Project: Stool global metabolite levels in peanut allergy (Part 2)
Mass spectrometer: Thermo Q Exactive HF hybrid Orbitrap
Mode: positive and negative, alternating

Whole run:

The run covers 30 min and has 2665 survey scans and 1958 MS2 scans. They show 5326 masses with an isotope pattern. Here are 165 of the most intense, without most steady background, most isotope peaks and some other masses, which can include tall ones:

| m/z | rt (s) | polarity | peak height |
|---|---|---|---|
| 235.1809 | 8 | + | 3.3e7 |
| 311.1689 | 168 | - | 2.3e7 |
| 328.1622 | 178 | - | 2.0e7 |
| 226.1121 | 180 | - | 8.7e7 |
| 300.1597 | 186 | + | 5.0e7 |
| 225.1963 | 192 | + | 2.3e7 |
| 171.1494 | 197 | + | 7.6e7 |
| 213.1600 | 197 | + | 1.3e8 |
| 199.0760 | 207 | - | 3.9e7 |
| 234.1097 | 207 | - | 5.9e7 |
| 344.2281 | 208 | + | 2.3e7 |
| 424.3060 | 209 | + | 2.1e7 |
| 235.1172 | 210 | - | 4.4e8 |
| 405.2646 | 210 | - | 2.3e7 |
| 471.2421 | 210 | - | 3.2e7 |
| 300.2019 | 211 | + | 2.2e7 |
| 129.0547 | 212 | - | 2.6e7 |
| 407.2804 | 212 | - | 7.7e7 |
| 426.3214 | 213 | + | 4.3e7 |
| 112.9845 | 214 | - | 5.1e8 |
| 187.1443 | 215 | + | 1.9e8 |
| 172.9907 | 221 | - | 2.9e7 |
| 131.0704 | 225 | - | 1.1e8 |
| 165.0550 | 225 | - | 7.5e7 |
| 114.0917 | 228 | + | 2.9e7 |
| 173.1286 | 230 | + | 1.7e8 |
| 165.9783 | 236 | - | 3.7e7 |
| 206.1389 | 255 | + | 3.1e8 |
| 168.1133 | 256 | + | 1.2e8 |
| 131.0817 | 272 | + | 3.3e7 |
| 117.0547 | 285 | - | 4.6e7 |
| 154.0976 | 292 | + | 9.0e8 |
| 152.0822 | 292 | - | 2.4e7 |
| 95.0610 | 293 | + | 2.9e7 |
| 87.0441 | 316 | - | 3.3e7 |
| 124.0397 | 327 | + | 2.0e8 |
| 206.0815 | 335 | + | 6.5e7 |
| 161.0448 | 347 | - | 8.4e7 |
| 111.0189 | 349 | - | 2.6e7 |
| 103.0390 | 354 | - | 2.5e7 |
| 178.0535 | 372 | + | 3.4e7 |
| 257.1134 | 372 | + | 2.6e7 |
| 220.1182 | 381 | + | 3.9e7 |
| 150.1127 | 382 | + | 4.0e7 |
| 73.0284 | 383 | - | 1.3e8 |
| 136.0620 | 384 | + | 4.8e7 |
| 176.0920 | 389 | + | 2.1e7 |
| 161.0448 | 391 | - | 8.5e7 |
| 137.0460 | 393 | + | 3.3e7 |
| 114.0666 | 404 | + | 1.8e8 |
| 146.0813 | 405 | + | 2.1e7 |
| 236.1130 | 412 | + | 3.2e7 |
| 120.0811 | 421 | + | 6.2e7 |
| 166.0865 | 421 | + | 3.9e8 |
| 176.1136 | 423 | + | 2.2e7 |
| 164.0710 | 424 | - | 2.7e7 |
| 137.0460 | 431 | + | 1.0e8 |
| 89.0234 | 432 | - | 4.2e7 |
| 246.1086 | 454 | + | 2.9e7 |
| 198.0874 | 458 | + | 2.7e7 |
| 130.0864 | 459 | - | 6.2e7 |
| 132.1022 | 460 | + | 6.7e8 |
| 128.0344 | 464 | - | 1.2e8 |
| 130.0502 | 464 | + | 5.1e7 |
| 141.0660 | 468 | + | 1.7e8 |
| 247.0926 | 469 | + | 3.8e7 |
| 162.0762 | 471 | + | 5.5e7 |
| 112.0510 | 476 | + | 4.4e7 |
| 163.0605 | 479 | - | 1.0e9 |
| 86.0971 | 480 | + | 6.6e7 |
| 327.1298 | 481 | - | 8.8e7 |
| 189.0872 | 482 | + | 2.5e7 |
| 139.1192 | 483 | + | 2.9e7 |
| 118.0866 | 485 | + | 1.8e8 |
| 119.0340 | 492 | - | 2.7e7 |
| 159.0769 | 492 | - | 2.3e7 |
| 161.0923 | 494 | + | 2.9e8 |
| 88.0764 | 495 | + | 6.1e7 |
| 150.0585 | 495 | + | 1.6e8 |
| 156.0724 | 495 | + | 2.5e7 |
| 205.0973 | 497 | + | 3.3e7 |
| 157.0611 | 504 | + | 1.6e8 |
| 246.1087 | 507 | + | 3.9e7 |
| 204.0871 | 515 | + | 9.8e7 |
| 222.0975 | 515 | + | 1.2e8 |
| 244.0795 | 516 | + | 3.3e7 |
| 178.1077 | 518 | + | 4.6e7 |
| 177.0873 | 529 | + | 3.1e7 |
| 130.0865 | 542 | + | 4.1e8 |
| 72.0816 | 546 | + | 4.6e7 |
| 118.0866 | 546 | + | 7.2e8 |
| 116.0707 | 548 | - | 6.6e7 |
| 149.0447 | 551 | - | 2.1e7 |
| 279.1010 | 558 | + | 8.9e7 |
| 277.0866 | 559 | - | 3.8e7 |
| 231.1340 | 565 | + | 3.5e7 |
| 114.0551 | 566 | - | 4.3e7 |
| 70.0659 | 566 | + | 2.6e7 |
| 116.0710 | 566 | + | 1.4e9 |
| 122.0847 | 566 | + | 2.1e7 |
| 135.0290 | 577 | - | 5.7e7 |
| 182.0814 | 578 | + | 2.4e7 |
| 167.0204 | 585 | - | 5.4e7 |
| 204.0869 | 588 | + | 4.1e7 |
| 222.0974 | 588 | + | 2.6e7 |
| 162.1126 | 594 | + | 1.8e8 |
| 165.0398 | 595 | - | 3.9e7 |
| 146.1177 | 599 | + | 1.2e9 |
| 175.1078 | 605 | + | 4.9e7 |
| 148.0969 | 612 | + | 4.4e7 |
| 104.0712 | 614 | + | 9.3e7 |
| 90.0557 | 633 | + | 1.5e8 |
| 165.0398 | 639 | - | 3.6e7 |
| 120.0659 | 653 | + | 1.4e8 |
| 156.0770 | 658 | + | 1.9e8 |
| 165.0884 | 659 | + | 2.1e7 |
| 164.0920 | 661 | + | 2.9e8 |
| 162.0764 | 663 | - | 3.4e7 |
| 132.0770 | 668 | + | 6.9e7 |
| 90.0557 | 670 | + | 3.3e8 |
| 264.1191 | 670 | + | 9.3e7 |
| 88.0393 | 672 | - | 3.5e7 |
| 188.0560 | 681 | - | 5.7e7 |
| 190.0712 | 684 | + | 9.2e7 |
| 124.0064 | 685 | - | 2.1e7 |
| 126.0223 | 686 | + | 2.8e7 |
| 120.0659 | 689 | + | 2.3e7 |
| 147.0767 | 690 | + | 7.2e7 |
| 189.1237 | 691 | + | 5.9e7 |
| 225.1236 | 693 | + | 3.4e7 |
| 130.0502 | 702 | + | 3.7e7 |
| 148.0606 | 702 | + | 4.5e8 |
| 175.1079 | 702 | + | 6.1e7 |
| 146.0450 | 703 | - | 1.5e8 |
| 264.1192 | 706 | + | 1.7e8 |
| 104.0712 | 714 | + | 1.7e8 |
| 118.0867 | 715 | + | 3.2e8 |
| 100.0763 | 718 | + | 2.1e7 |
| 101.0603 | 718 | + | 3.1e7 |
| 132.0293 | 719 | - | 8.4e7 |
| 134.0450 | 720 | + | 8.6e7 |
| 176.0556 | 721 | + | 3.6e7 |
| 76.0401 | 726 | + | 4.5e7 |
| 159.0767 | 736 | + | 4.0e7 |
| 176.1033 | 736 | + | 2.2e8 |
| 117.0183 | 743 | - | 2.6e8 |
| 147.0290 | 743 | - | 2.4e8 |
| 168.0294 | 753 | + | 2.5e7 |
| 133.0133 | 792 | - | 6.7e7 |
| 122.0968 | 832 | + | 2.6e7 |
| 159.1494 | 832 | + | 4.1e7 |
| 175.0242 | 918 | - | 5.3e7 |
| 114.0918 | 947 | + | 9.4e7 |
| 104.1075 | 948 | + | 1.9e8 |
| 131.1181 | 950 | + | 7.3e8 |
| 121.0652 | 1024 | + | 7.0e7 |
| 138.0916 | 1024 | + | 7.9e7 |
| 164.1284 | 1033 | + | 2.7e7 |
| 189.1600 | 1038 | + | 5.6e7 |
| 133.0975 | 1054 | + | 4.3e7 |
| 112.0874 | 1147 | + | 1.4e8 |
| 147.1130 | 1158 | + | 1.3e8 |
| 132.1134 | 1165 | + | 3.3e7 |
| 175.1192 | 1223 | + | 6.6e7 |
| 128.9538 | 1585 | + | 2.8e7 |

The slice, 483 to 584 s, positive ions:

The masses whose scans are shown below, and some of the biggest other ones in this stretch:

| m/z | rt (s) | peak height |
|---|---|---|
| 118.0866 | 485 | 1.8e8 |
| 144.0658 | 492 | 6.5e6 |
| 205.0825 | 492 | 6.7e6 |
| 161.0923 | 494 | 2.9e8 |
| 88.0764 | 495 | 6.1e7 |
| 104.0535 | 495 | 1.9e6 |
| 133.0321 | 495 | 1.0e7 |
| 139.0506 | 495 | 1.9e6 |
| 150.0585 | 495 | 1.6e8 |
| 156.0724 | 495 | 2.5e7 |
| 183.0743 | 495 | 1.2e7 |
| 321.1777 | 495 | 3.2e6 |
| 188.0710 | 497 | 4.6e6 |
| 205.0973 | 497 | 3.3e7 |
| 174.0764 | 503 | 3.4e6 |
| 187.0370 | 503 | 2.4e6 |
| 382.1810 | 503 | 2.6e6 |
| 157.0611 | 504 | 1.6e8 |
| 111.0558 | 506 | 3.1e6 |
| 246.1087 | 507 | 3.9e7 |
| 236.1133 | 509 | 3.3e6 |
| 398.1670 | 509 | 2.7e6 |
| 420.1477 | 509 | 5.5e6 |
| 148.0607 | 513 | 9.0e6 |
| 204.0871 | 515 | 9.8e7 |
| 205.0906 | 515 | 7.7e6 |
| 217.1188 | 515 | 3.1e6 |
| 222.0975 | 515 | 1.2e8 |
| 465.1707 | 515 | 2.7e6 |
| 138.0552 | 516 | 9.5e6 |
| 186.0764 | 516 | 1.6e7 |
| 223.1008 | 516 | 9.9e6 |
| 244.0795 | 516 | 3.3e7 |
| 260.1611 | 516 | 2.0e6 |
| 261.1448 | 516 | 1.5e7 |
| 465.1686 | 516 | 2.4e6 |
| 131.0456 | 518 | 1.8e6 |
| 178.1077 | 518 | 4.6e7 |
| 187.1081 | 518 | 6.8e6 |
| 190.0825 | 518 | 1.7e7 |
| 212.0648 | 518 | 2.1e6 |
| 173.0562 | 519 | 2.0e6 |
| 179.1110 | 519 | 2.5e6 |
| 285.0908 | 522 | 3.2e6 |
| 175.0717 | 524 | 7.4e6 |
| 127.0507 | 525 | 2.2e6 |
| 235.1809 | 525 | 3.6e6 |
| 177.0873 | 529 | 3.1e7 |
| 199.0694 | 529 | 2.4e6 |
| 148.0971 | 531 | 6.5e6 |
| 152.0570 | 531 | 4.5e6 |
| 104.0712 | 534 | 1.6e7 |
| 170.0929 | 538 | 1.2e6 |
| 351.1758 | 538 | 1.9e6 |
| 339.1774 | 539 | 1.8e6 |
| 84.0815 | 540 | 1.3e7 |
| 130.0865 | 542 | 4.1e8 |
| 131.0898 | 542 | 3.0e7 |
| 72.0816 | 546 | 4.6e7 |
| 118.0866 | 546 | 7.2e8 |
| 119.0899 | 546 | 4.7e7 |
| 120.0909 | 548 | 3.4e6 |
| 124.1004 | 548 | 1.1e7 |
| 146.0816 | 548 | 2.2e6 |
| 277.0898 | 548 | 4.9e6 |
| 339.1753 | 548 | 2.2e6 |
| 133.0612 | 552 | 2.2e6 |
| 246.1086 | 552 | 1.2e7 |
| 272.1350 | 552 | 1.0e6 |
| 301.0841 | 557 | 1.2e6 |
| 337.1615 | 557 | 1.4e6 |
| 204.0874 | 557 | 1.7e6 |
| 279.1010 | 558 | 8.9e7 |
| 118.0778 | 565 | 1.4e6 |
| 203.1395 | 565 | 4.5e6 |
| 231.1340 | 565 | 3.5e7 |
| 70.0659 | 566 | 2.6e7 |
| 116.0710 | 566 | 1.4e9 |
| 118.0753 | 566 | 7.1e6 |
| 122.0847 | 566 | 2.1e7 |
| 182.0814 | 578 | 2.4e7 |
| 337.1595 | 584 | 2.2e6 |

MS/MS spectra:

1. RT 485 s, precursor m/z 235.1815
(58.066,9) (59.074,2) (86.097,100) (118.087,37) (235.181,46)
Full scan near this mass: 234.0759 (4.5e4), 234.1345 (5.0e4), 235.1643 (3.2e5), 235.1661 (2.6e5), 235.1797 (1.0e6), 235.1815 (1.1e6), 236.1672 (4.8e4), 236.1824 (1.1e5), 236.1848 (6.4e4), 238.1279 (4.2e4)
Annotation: C14H23N2O+; most likely C14H22N2O as [M+H]+. No structure assigned. Confidence 0.81. The spectrum may be mixed.
Peak assignments: 235.181 = C14H23N2O+ precursor; 86.097 = C5H12N+; 58.066 = C3H8N+

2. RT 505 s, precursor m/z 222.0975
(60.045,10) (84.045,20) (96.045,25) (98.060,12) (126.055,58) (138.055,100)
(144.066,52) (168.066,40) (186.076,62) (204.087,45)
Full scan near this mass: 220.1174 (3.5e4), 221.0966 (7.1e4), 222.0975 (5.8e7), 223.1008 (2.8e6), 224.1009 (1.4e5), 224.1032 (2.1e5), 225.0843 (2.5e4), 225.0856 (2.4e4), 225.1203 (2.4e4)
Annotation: Neutral formula C8H15NO6 ([M+H]+); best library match N-acetylglucosamine, SMILES OC1OC(CO)C(O)C(O)C1NC(C)=O. The spectrum does not separate it from N-Acetyl-D-Mannosamine (CC(=O)NC(C=O)C(O)C(O)C(O)CO). (Organic oxygen compounds > Organooxygen compounds).
Peak assignments: 204.087 = C8H14NO5+ (H2O lost); 186.076 = C8H12NO4+ (2 H2O lost); 168.066 = C8H10NO3+ (3 H2O lost); 144.066 = C6H10NO3+ (C2H6O3 lost); 138.055 = C7H8NO2+; 126.055 = C6H8NO2+; 98.060 = C5H8NO+; 96.045 = C5H6NO+; 84.045 = C4H6NO+; 60.045 = C2H6NO+

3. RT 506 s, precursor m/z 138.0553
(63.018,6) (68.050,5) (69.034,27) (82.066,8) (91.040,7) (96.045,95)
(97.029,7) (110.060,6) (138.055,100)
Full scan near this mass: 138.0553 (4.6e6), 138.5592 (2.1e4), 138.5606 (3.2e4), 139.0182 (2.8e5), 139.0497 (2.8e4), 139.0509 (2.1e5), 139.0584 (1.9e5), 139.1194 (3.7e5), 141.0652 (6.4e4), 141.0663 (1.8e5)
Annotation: Appears at about the same time as scan 2, whose fragments include this mass, so it may be a piece broken off in the ion source. From this scan alone: Ion formula C7H8NO2+; adduct and structure open. May be an in-source fragment. Confidence 1.00.
Peak assignments: 138.055 = C7H8NO2+ precursor; 110.060 = C6H8NO+ (CO lost); 97.029 = C5H5O2+ (C2H3N lost); 96.045 = C5H6NO+ (C2H2O lost); 82.066 = C5H8N+ (C2O2 lost); 69.034 = C4H5O+ (C3H3NO lost); 68.050 = C4H6N+ (C3H2O2 lost)

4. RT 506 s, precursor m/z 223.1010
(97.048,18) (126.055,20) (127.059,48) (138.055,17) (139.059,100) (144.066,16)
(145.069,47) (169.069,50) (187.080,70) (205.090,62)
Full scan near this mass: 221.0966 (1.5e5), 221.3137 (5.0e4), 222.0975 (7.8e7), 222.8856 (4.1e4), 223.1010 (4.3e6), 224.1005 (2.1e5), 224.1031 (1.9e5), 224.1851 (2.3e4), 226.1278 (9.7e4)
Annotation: Ion formula C8H16NO6+; adduct and structure open. The selected precursor is its M+1 isotope peak.

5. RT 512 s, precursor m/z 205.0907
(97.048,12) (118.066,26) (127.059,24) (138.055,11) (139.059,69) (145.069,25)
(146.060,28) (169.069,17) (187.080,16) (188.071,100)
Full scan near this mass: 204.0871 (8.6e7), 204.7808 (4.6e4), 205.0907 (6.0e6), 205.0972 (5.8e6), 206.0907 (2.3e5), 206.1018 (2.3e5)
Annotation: Ion formula C8H14NO5+; adduct and structure open. The selected precursor is its M+1 isotope peak. The spectrum may be mixed.

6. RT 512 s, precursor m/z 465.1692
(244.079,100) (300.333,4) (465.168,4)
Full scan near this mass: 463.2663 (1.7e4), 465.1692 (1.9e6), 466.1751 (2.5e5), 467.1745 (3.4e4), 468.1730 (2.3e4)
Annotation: Elutes with scan 2, and the two masses fit one molecule, C8H15NO6, as [M+H]+ there and [2M+Na]+ here. That would make the ion C16H30N2NaO12+.
Peak assignments: 465.168 = C16H30N2NaO12+ precursor; 244.079 = C8H15NNaO6+

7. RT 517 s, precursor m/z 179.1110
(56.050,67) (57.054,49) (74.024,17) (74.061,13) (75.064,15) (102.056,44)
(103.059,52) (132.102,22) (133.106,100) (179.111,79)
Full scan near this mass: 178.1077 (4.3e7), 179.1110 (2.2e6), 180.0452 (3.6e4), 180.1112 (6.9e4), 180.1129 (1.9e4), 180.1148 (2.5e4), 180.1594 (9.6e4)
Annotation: Ion formula C7H16NO4+; adduct and structure open. The selected precursor is its M+1 isotope peak.

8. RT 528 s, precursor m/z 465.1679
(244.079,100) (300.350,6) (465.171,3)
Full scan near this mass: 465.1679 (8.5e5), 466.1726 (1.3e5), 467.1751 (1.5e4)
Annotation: This mass peaks at the same time as that of scan 2, and the two masses fit one molecule, C8H15NO6, as [M+H]+ there and [2M+Na]+ here. So this ion is probably C16H30N2NaO12+.
Peak assignments: 465.171 = C16H30N2NaO12+ precursor; 244.079 = C8H15NNaO6+

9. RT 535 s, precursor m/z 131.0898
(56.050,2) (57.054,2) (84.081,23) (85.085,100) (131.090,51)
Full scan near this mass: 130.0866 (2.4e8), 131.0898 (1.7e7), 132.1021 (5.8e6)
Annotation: Ion formula C6H12NO2+; adduct and structure open. The selected precursor is its M+1 isotope peak.

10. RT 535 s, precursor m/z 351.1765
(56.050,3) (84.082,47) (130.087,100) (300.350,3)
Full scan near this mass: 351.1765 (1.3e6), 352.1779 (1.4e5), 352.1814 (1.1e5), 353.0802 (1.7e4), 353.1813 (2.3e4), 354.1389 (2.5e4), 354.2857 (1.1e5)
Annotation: Ranked ion formulas (unconfirmed): C14H27N2O8+, score 0.74. Top candidate: [M+H]+ of C14H26N2O8. If C14H27N2O8+: fragments: 130.087 C6H12NO2+, 84.082 C5H10N+. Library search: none.

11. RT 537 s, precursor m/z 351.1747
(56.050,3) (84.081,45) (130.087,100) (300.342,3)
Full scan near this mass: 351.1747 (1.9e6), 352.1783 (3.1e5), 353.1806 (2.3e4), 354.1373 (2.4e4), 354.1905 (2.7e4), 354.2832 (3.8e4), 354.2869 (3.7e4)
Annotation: Small ions: 84.081 C5H10N+. Often a marker: 84.081 (lysine or pipecolate immonium); isomers are possible. Ranked ion formulas (unconfirmed): C14H27N2O8+, score 0.24. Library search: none.

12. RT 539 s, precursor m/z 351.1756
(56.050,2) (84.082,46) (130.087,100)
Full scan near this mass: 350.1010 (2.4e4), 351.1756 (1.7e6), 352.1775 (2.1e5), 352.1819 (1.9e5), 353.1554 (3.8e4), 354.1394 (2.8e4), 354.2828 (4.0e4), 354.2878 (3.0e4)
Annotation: Small ions: 84.082 C5H10N+. Often a marker: 84.082 (lysine or pipecolate immonium); isomers are possible. Ranked ion formulas (unconfirmed): C14H27N2O8+, score 0.39. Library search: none.

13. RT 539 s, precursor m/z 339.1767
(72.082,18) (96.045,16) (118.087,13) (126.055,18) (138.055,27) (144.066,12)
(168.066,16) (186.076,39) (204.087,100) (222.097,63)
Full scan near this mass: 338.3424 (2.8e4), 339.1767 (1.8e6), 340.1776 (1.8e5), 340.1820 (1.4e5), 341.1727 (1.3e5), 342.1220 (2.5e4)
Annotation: Ranked ion formulas (unconfirmed): C13H27N2O8+, score 0.68. If C13H27N2O8+: fragment formulas: 222.097 C8H16NO6+, 204.087 C8H14NO5+, 186.076 C8H12NO4+, 168.066 C8H10NO3+, 144.066 C6H10NO3+, 138.055 C7H8NO2+, 126.055 C6H8NO2+, 118.087 C5H12NO2+, 96.045 C5H6NO+, 72.082 C4H10N+. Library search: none.

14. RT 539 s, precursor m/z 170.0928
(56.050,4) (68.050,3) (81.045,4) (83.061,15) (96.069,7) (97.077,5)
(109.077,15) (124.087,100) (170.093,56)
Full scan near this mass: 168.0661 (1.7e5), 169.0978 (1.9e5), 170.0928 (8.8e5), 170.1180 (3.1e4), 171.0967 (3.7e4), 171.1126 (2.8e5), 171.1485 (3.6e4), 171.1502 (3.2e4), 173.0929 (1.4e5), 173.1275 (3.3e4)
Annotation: [M+H]+ of C7H11N3O2, probably 1-Methyl-L-histidine, Cn1cnc(CC(N)C(=O)O)c1. Confidence 0.88. Class: Carboxylic acids and derivatives.
Peak assignments: 170.093 = C7H12N3O2+ precursor; 124.087 = C6H10N3+ (CH2O2 lost); 109.077 = C6H9N2+ (CH3NO2 lost); 97.077 = C5H9N2+ (piece *Cc1cn(C)cn1); 83.061 = C4H7N2+ (piece *c1cn(C)cn1)
Candidates for C7H11N3O2 [M+H]+, with the chance of each: 88% 1-Methyl-L-histidine, Cn1cnc(CC(N)C(=O)O)c1; 12% something else

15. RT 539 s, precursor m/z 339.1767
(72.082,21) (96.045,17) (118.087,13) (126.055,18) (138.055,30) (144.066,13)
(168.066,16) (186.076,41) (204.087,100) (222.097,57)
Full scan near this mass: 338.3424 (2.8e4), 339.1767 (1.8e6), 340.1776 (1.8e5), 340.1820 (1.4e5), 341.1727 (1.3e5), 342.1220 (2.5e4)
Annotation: Ranked ion formulas (unconfirmed): C13H27N2O8+, score 0.65. If C13H27N2O8+: peaks explained: 222.097 C8H16NO6+, 204.087 C8H14NO5+, 186.076 C8H12NO4+, 168.066 C8H10NO3+, 144.066 C6H10NO3+, 138.055 C7H8NO2+, 126.055 C6H8NO2+, 118.087 C5H12NO2+, 96.045 C5H6NO+, 72.082 C4H10N+. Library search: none.

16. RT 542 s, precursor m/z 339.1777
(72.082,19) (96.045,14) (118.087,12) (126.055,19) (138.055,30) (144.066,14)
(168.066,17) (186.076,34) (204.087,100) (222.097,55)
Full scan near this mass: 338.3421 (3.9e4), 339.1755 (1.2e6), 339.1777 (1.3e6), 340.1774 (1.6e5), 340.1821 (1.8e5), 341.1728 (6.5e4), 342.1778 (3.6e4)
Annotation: [2M+H]+ of C7H11N3O2, probably 1-Methyl-L-histidine, Cn1cnc(CC(N)C(=O)O)c1. Confidence 0.74. Class: Carboxylic acids and derivatives. This ion alone may not settle the call.
Peak assignments: 204.087 = C9H10N5O+; 186.076 = C8H12NO4+; 168.066 = C8H10NO3+; 144.066 = C6H10NO3+; 138.055 = C7H8NO2+; 126.055 = C6H8NO2+; 118.087 = C5H12NO2+; 96.045 = C5H6NO+; 72.082 = C4H10N+

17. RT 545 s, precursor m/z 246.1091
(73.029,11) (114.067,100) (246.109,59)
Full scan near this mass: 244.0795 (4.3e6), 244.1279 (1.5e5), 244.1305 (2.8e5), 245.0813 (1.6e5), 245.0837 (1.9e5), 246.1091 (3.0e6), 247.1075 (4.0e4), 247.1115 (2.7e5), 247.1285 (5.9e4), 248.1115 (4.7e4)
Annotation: Ion formula probably C9H16N3O5+. Confidence 0.84.
Peak assignments: 246.109 = C9H16N3O5+ precursor; 114.067 = C4H8N3O+; 73.029 = C3H5O2+

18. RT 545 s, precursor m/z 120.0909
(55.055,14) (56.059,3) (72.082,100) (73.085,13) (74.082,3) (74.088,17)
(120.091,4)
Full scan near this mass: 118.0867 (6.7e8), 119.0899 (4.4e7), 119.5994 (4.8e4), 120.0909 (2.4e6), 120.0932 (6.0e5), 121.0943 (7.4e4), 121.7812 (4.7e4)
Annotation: Small ions: 72.082 C4H10N+, 55.055 C4H7+. No formula scored well. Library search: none.

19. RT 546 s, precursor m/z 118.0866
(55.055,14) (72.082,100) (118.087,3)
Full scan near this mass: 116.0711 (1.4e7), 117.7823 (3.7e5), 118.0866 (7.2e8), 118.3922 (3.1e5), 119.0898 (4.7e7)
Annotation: Ion formula C5H12NO2+; adduct and structure open. Confidence 1.00. Class: Carboxylic acids and derivatives.
Peak assignments: 118.087 = C5H12NO2+ precursor; 72.082 = C4H10N+ (CH2O2 lost); 55.055 = C4H7+ (CH5NO2 lost)

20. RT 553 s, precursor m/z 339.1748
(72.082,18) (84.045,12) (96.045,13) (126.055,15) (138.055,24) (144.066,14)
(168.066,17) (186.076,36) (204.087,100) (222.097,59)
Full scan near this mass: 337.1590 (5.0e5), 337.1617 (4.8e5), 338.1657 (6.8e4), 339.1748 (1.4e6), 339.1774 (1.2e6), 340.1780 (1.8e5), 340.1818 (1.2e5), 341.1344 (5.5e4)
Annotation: Small ions: 144.066 C6H10NO3+, 126.055 C6H8NO2+, 96.045 C5H6NO+, 84.045 C4H6NO+, 72.082 C4H10N+. Ranked ion formulas (unconfirmed): C13H27N2O8+, score 0.13. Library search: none.

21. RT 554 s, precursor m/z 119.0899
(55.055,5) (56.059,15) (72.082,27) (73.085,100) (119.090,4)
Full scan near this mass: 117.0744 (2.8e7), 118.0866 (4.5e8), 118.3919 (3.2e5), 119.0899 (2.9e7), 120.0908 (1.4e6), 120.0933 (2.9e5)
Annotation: Ion formula C5H12NO2+; adduct and structure open. The selected precursor is its M+1 isotope peak.

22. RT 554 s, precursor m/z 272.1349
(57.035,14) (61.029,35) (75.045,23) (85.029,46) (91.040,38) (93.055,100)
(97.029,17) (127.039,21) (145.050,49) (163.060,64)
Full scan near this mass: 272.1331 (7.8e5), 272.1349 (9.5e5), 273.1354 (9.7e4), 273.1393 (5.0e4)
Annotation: [M+NH4]+ of C9H18O8; a weak lead is 2-(alpha-galactosyl)glycerol, OCC(CO)OC1OC(CO)C(O)C(O)C1O or something close to it. Confidence 0.62. Class: Glycerolipids.
Peak assignments: 163.060 = C6H11O5+; 145.050 = C6H9O4+; 127.039 = C6H7O3+; 97.029 = C5H5O2+; 93.055 = C3H9O3+; 91.040 = C3H7O3+; 85.029 = C4H5O2+; 75.045 = C3H7O2+; 61.029 = C2H5O2+; 57.035 = C3H5O+

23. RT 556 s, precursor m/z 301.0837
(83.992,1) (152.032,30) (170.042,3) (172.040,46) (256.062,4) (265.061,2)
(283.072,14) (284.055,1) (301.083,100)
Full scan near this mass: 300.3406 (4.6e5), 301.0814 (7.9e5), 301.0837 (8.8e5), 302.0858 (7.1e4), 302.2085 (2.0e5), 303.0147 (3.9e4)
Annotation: Tentatively gamma-Glutamylmethionine, CSCCC(NC(=O)CCC(N)C(=O)O)C(=O)O (C10H18N2O5S, [M+Na]+). Confidence 0.63. Class: Carboxylic acids and derivatives.
Peak assignments: 301.083 = C10H18N2NaO5S+ precursor; 283.072 = C10H16N2NaO4S+ (H2O lost); 256.062 = C9H15NNaO4S+ (CH3NO lost); 172.040 = C5H11NNaO2S+; 170.042 = C5H9NNaO4+; 152.032 = C5H7NNaO3+
Candidates for C10H18N2O5S [M+Na]+, with the chance of each: 63% gamma-Glutamylmethionine, CSCCC(NC(=O)CCC(N)C(=O)O)C(=O)O; 37% something else

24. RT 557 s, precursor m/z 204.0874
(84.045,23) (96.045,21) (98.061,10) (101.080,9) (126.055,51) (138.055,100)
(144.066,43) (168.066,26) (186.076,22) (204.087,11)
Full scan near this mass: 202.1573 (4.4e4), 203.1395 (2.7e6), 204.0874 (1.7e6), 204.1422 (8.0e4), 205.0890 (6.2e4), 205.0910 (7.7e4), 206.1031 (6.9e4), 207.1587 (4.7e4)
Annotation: Ion formula C8H14NO5+; adduct and structure open. Confidence 1.00. Class: Organooxygen compounds.
Peak assignments: 204.087 = C8H14NO5+ precursor; 186.076 = C8H12NO4+ (H2O lost); 168.066 = C8H10NO3+ (2 H2O lost); 144.066 = C6H10NO3+ (C2H4O2 lost); 138.055 = C7H8NO2+; 126.055 = C6H8NO2+ (C2H6O3 lost); 98.061 = C5H8NO+; 96.045 = C5H6NO+; 84.045 = C4H6NO+

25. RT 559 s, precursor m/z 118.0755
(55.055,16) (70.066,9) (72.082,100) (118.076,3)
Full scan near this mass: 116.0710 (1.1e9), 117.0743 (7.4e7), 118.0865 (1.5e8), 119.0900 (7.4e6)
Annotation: Small ions: 72.082 C4H10N+, 70.066 C4H8N+, 55.055 C4H7+. No formula scored well. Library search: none. The spectrum may be mixed.

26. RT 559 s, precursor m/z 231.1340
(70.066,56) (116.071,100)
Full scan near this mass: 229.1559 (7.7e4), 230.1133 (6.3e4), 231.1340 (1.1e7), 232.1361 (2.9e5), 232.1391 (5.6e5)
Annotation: Ion formula C10H19N2O4+; adduct and structure open. Confidence 1.00. Class: Carboxylic acids and derivatives.
Peak assignments: 116.071 = C5H10NO2+; 70.066 = C4H8N+

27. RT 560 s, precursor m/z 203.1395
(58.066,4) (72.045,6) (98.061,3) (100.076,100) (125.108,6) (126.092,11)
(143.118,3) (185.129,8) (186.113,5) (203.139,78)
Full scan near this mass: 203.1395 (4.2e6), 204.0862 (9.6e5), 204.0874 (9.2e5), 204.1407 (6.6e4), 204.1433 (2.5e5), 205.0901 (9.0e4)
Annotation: Tentatively N-Acetylisoputreanine, CC(=O)NCCCNCCCC(=O)O (C9H18N2O3, [M+H]+). Confidence 0.68. Class: Carboxylic acids and derivatives.
Peak assignments: 203.139 = C9H19N2O3+ precursor; 186.113 = C9H16NO3+ (NH3 lost); 185.129 = C9H17N2O2+ (H2O lost); 126.092 = C7H12NO+ (C2H7NO2 lost); 125.108 = C7H13N2+ (C2H6O3 lost); 100.076 = C5H10NO+; 72.045 = C3H6NO+
Candidates for C9H18N2O3 [M+H]+, with the chance of each: 68% N-Acetylisoputreanine, CC(=O)NCCCNCCCC(=O)O; 32% something else

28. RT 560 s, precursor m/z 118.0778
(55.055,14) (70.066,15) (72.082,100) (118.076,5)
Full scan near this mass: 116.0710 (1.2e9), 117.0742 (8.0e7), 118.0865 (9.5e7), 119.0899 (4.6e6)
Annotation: Small ions: 55.055 C4H7+. No formula scored well. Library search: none. The spectrum may be mixed.

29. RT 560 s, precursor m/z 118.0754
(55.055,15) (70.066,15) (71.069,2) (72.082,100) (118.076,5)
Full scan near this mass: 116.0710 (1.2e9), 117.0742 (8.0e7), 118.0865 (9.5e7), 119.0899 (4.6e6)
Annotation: Small ions: 72.082 C4H10N+, 70.066 C4H8N+, 55.055 C4H7+. No formula scored well. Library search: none. The spectrum may be mixed.

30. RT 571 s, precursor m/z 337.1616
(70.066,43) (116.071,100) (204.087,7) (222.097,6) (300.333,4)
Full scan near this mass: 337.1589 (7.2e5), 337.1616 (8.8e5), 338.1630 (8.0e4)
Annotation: Ion formula probably C13H25N2O8+. Confidence 0.60.
Peak assignments: 222.097 = C8H16NO6+; 204.087 = C8H14NO5+; 116.071 = C5H10NO2+; 70.066 = C4H8N+
Candidates for C13H24N2O8 [M+H]+, with the chance of each: 43% CC(=O)NC1C(O)OC(CO)C(O)C1OC(C)CNCC(=O)O; 57% something else

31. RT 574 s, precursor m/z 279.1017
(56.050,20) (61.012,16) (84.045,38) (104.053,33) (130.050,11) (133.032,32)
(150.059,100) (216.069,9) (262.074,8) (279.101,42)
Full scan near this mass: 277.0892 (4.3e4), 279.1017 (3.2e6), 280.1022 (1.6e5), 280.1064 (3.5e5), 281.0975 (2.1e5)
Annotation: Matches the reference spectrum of gamma-Glutamylmethionine. Formula C10H18N2O5S, ion [M+H]+, structure CSCCC(N=C(O)CCC(N)C(=O)O)C(=O)O. Compound class: Carboxylic acids and derivatives.
Peak assignments: 279.101 = C10H19N2O5S+ precursor; 262.074 = C10H16NO5S+ (NH3 lost); 216.069 = C9H14NO3S+ (CH5NO2 lost); 150.059 = C5H12NO2S+; 133.032 = C5H9O2S+ (piece *C(CCSC)C(=O)O); 130.050 = C5H8NO3+; 104.053 = C4H10NS+; 84.045 = C4H6NO+; 61.012 = C2H5S+; 56.050 = C3H6N+

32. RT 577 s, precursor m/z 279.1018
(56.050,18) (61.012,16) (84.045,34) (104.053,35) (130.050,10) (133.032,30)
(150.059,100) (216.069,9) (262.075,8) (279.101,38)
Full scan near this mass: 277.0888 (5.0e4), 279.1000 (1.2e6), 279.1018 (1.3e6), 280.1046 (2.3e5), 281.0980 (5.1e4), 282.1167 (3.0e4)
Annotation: Level 2: gamma-Glutamylmethionine | C10H18N2O5S | [M+H]+ | CSCCC(N=C(O)CCC(N)C(=O)O)C(=O)O. Class: Organic acids and derivatives > Carboxylic acids and derivatives.
Peak assignments: 279.101 = C10H19N2O5S+ precursor; 262.075 = C10H16NO5S+ (NH3 lost); 216.069 = C9H14NO3S+ (CH5NO2 lost); 150.059 = C5H12NO2S+; 133.032 = C5H9O2S+ (piece *C(CCSC)C(=O)O); 130.050 = C5H8NO3+; 104.053 = C4H10NS+; 84.045 = C4H6NO+; 61.012 = C2H5S+; 56.050 = C3H6N+

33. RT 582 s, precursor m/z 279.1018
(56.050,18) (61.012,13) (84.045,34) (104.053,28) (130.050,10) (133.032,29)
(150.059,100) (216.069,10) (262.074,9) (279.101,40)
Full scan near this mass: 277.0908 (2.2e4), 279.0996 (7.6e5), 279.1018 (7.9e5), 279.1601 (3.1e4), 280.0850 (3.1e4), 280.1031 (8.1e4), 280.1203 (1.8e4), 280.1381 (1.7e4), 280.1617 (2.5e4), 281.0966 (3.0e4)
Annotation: [M+H]+, C10H18N2O5S, CSCCC(N=C(O)CCC(N)C(=O)O)C(=O)O, gamma-Glutamylmethionine [level 2]. Compound class: Carboxylic acids and derivatives.
Peak assignments: 279.101 = C10H19N2O5S+ precursor; 262.074 = C10H16NO5S+ (NH3 lost); 216.069 = C9H14NO3S+ (CH5NO2 lost); 150.059 = C5H12NO2S+; 133.032 = C5H9O2S+ (piece *C(CCSC)C(=O)O); 130.050 = C5H8NO3+; 104.053 = C4H10NS+; 84.045 = C4H6NO+; 61.012 = C2H5S+; 56.050 = C3H6N+

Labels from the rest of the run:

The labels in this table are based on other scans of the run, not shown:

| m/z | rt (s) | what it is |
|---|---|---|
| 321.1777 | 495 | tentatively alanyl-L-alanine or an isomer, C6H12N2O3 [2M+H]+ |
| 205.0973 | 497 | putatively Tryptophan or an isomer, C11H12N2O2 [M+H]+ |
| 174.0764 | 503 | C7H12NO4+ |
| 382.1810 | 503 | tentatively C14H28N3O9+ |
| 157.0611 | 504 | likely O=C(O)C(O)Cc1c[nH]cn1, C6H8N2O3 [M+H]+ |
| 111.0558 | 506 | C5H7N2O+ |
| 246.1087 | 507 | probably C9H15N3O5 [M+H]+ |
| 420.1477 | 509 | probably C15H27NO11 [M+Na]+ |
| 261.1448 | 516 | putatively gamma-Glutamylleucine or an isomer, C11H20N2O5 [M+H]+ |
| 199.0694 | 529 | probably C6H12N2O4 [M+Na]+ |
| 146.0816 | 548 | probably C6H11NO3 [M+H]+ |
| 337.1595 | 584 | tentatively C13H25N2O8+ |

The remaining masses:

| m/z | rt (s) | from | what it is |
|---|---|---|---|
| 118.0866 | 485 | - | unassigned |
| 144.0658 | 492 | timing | probably [M+H-NH3]+ of the molecule that gives 321.1777 (tentatively alanyl-L-alanine or an isomer) |
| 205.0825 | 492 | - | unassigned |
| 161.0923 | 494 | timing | probably [M+H]+ of the molecule that gives 321.1777 (tentatively alanyl-L-alanine or an isomer) |
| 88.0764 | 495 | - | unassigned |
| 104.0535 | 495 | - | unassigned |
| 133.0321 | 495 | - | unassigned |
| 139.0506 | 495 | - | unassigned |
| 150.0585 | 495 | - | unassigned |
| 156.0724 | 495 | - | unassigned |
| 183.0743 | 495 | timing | probably [M+Na]+ of the molecule that gives 321.1777 (tentatively alanyl-L-alanine or an isomer) |
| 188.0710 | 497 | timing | probably [M+H-NH3]+ of the molecule that gives 205.0973 (putatively Tryptophan or an isomer) |
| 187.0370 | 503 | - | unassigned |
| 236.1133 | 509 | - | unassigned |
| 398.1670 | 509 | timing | probably [M+H]+ of the molecule that gives 420.1477 (C15H27NO11) |
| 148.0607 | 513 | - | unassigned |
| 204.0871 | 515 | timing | probably [M+H-H2O]+ of the molecule that gives 222.0975 (putatively N-acetylglucosamine or an isomer) |
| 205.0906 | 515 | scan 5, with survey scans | probably an isotope peak of 204.0871 |
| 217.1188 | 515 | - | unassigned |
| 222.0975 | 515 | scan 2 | putatively N-acetylglucosamine or an isomer, C8H15NO6 [M+H]+ |
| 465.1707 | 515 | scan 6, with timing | probably [2M+Na]+ of the molecule that gives 222.0975 (putatively N-acetylglucosamine or an isomer) |
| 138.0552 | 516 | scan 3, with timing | C7H8NO2+, probably an in-source fragment of the molecule that gives 222.0975 (putatively N-acetylglucosamine or an isomer) |
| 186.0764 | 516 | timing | probably [M+H-2H2O]+ of the molecule that gives 222.0975 (putatively N-acetylglucosamine or an isomer) |
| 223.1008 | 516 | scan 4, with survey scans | probably an isotope peak of 222.0975 |
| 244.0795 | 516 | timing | probably [M+Na]+ of the molecule that gives 222.0975 (putatively N-acetylglucosamine or an isomer) |
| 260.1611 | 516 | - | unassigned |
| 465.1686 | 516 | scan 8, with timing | probably [2M+Na]+ of the molecule that gives 222.0975 (putatively N-acetylglucosamine or an isomer) |
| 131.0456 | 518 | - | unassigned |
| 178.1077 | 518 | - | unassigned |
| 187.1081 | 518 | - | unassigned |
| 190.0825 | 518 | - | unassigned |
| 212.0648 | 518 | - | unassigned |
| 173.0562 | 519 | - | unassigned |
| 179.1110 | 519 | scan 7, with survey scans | probably an isotope peak of 178.1077 |
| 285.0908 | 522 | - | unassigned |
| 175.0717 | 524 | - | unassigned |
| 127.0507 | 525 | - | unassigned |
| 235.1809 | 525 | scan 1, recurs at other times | probably C14H22N2O [M+H]+ (the spectrum may be mixed) (perhaps background, or a peak's tail) |
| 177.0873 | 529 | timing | probably [M+H]+ of the molecule that gives 199.0694 (C6H12N2O4) |
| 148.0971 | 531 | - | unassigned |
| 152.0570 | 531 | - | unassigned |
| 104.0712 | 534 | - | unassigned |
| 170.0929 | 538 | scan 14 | likely 1-Methyl-L-histidine, C7H11N3O2 [M+H]+ |
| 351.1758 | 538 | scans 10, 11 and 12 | unassigned |
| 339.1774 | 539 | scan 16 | likely 1-Methyl-L-histidine, C7H11N3O2 [2M+H]+ |
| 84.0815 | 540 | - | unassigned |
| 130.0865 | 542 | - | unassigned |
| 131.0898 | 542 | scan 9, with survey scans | probably an isotope peak of 130.0865 |
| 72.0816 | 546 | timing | probably an in-source fragment of the molecule that gives 118.0866 (C5H12NO2+) |
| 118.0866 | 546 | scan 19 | C5H12NO2+ |
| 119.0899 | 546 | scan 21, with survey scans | probably an isotope peak of 118.0866 |
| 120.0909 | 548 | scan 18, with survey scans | probably an isotope peak of 118.0866 |
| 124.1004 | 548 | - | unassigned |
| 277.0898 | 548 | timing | probably [M+Na]+ of the molecule that gives 272.1350 (tentatively 2-(alpha-galactosyl)glycerol or an isomer) |
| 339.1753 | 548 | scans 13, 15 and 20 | unassigned |
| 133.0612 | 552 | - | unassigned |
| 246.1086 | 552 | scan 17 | tentatively C9H16N3O5+ |
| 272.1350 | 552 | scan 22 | tentatively 2-(alpha-galactosyl)glycerol or an isomer, C9H18O8 [M+NH4]+ |
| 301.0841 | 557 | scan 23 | tentatively gamma-Glutamylmethionine, C10H18N2O5S [M+Na]+ |
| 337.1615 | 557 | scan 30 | tentatively C13H25N2O8+ |
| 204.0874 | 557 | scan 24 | C8H14NO5+ |
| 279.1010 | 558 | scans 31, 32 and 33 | putatively gamma-Glutamylmethionine, C10H18N2O5S [M+H]+ |
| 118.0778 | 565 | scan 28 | unassigned |
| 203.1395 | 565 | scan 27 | tentatively N-Acetylisoputreanine, C9H18N2O3 [M+H]+ |
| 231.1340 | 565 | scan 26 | C10H19N2O4+ |
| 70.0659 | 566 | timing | probably an in-source fragment of the molecule that gives 231.1340 (C10H19N2O4+) |
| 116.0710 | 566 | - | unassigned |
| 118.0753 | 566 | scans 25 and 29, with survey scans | probably an isotope peak of 116.0710 |
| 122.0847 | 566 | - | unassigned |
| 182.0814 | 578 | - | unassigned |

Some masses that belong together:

- At 495 s, 4 masses probably come from one molecule, tentatively alanyl-L-alanine or an isomer (C6H12N2O3): 321.1777 [2M+H]+, 161.0923 [M+H]+, 183.0743 [M+Na]+ and 144.0658 [M+H-NH3]+.
- At 497 s, 2 masses probably come from one molecule, putatively Tryptophan or an isomer (C11H12N2O2): 205.0973 [M+H]+ and 188.0710 [M+H-NH3]+.
- At 509 s, 2 masses probably come from one molecule, C15H27NO11: 420.1477 [M+Na]+ and 398.1670 [M+H]+.
- At 515 s, 7 masses probably come from one molecule, putatively N-acetylglucosamine or an isomer (C8H15NO6): 222.0975 [M+H]+, 244.0795 [M+Na]+, 204.0871 [M+H-H2O]+, 186.0764 [M+H-2H2O]+, 465.1686 [2M+Na]+, 465.1707 [2M+Na]+ and 138.0552 fragment.
- At 529 s, 2 masses probably come from one molecule, C6H12N2O4: 199.0694 [M+Na]+ and 177.0873 [M+H]+.
- At 552 s, 2 masses probably come from one molecule, tentatively 2-(alpha-galactosyl)glycerol or an isomer (C9H18O8): 272.1350 [M+NH4]+ and 277.0898 [M+Na]+.